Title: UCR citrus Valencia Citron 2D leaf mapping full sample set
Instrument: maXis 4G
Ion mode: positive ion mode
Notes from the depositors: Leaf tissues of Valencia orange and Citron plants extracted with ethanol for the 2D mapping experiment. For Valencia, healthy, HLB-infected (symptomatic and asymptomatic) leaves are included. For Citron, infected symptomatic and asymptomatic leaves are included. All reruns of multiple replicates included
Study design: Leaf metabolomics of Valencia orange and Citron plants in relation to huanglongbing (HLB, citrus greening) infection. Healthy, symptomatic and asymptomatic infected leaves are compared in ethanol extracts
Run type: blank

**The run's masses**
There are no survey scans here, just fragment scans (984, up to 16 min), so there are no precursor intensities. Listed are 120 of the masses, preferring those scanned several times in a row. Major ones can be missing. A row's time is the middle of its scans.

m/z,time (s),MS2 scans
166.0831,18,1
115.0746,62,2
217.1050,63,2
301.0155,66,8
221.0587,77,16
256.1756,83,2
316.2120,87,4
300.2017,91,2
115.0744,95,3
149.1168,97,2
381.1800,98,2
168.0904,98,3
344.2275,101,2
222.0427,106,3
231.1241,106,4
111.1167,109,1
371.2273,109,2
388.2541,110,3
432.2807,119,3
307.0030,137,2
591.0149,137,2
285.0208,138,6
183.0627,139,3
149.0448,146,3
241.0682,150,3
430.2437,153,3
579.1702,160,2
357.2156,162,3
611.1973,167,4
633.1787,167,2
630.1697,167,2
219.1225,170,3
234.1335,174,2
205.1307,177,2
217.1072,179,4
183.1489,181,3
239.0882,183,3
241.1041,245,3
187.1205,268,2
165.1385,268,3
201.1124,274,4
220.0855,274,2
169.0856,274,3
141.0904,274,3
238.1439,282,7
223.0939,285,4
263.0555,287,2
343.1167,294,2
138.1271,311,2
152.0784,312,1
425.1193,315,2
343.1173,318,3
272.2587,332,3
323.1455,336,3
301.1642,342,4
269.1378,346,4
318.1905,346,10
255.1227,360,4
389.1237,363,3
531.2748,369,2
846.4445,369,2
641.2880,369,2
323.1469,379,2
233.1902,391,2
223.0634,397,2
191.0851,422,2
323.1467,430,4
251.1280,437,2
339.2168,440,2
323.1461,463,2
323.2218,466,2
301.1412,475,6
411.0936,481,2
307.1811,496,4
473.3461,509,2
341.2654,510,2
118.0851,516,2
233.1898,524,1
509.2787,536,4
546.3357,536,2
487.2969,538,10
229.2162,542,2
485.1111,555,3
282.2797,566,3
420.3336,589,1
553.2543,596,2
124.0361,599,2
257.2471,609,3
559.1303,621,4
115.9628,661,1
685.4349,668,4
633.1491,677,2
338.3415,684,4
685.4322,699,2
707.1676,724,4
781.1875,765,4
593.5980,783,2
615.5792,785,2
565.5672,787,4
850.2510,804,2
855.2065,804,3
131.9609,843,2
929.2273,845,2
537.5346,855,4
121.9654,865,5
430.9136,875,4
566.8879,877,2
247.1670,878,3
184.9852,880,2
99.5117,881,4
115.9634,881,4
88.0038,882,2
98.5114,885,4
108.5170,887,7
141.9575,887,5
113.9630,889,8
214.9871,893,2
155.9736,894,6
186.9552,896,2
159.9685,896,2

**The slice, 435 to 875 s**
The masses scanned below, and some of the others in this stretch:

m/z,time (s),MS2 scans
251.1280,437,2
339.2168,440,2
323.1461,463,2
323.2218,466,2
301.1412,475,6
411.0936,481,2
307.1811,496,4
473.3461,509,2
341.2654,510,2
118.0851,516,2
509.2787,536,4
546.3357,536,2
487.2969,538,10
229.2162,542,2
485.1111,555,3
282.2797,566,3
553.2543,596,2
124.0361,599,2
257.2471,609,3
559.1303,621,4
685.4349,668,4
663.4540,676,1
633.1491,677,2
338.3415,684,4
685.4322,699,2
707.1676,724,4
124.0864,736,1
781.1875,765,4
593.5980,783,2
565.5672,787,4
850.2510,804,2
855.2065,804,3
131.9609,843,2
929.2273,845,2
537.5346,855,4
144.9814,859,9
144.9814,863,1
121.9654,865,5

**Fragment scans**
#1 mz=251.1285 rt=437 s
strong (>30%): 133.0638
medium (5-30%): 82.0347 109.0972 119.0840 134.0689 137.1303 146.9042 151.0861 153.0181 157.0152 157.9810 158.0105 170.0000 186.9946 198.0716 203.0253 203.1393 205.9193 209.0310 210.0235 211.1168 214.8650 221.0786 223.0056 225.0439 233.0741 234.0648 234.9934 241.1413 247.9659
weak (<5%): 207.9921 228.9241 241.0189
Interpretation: Tentative composition C14H19O4+. Estimated probability 0.68.
Annotated peaks: 221.0786 C12H13O4+; 153.0181 C7H5O4+; 133.0638 C9H9O+; 119.0840 C9H11+

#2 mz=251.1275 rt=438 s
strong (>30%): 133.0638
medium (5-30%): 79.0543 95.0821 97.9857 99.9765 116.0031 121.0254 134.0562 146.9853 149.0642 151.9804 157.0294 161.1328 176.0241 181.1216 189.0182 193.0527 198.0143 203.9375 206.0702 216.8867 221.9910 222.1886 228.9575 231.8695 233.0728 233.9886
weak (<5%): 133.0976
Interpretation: C14H19O4+; most likely C14H18O4 as [M+H]+. No structure assigned. Estimated probability 0.83.
Annotated peaks: 181.1216 C11H17O2+; 161.1328 C12H17+; 133.0638 C9H9O+; 79.0543 C6H7+

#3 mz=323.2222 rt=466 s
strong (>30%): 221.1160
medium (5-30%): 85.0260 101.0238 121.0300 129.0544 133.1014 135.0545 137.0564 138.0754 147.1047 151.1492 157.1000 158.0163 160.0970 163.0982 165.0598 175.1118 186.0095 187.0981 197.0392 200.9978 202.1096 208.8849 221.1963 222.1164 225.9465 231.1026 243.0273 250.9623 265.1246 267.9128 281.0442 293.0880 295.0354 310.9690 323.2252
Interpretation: Tentative composition C19H31O4+.

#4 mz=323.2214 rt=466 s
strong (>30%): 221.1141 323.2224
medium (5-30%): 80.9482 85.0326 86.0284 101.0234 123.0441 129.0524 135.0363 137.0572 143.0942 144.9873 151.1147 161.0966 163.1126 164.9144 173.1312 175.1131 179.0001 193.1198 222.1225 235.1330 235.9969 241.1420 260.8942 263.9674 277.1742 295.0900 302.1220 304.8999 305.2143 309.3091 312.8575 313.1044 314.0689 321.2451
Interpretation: Tentative composition C19H31O4+. Some main peaks are unassigned, so the spectrum may be mixed.

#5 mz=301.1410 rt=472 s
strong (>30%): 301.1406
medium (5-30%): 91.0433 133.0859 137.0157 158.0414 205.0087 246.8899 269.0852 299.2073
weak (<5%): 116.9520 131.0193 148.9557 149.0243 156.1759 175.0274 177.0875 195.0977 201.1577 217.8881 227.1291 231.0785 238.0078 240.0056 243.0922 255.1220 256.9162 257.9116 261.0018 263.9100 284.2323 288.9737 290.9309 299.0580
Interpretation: Tentative composition C16H22NaO4+. A better scan would help confirm this.

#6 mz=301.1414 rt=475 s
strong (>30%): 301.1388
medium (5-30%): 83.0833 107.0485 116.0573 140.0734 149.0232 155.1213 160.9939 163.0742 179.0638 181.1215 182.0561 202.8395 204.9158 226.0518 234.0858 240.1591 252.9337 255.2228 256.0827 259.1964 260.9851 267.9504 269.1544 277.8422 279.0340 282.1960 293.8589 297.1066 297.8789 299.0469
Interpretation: Tentative composition C16H22NaO4+.

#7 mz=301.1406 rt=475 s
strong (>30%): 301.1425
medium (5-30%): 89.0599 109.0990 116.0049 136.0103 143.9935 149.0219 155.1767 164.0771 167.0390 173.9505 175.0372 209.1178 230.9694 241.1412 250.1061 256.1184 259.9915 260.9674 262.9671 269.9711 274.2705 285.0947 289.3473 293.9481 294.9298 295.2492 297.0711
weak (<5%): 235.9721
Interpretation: Tentative composition C16H22NaO4+.

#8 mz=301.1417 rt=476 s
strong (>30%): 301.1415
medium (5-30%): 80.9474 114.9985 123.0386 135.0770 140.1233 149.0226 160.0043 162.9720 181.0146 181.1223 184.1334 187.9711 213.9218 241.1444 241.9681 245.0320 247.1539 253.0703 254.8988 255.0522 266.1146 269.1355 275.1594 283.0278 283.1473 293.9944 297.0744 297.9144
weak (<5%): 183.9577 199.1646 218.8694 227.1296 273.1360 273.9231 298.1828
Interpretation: Tentative composition C16H22NaO4+. A better scan would help confirm this.

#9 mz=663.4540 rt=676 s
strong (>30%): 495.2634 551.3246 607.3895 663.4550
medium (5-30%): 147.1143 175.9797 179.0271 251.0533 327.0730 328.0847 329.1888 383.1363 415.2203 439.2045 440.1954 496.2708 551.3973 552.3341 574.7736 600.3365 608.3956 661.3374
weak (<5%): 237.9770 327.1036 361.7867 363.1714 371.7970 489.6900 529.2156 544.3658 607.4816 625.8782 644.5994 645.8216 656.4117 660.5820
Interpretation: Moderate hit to Tris(2,4-di-tert-butylphenyl)phosphate, CC(C)(C)c1ccc(OP(=O)(Oc2ccc(C(C)(C)C)cc2C(C)(C)C)Oc2ccc(C(C)(C)C)cc2C(C)(C)C)c(C(C)(C)C)c1; C42H63O4P as [M+H]+. The formula is firmer than the structure. Class: Organic acids and derivatives / Organic phosphoric acids and derivatives.
Annotated peaks: 663.4550 C42H64O4P+ precursor; 607.3895 C38H56O4P+; 551.3246 C34H48O4P+; 495.2634 C30H40O4P+; 439.2045 C26H32O4P+; 383.1363 C22H24O4P+

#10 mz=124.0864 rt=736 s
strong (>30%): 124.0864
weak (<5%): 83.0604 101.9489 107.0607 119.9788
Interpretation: The ion is C6H10N3+. Estimated probability 1.00.
Annotated peaks: 124.0864 C6H10N3+ precursor; 107.0607 C6H7N2+; 83.0604 C4H7N2+

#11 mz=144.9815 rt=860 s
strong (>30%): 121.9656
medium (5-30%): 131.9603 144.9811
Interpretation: Reads as inorganic or metal-containing ion. Estimated probability 0.80.

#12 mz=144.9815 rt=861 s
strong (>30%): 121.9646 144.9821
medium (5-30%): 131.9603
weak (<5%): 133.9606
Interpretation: Reads as inorganic or metal-containing ion. Estimated probability 0.80.

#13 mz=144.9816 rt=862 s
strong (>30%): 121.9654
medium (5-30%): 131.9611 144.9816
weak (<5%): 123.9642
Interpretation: Reads as inorganic or metal-containing ion. Estimated probability 0.80.

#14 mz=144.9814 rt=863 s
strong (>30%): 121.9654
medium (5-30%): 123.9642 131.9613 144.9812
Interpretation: Reads as inorganic or metal-containing ion. Estimated probability 0.80.

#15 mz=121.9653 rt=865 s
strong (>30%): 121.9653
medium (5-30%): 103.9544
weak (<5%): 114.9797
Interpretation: Reads as inorganic or metal-containing ion. A better scan would help confirm this. Estimated probability 0.76.

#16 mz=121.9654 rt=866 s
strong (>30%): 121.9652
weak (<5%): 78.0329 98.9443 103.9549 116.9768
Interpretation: Reads as inorganic or metal-containing ion. A better scan would help confirm this. Estimated probability 0.76.

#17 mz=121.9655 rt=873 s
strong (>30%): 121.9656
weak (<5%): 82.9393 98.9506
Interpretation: Reads as inorganic or metal-containing ion. A better scan would help confirm this. Estimated probability 0.77.

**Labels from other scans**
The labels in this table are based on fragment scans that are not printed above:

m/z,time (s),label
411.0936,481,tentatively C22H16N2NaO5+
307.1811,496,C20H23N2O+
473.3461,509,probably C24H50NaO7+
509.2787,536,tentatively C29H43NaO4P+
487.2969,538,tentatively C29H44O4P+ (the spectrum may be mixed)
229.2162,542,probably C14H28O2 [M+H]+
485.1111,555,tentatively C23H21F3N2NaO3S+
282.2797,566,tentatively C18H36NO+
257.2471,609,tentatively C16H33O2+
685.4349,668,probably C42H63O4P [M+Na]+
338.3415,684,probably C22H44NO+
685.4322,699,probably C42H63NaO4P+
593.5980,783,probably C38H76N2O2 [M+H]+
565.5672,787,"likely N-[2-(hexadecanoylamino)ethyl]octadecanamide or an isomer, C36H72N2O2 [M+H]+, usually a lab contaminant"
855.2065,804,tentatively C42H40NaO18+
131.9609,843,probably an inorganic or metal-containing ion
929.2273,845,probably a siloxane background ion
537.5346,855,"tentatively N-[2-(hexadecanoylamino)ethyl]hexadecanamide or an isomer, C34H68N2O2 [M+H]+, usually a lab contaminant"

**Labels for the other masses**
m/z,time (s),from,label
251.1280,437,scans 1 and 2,probably C14H18O4 [M+H]+
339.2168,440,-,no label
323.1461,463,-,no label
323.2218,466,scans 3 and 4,tentatively C19H31O4+
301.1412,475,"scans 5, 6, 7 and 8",tentatively C16H22NaO4+
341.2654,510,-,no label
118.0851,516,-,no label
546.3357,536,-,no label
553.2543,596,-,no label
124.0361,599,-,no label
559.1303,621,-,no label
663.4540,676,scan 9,"tentatively Tris(2,4-di-tert-butylphenyl)phosphate or an isomer, C42H63O4P [M+H]+, usually a lab contaminant"
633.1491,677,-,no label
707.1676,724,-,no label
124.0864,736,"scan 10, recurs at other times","C6H10N3+ (perhaps background, or a peak's tail)"
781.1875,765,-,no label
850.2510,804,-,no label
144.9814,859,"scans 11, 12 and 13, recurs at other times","probably an inorganic or metal-containing ion (perhaps background, or a peak's tail)"
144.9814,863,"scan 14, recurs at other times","probably an inorganic or metal-containing ion (perhaps background, or a peak's tail)"
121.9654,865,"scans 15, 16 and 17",probably an inorganic or metal-containing ion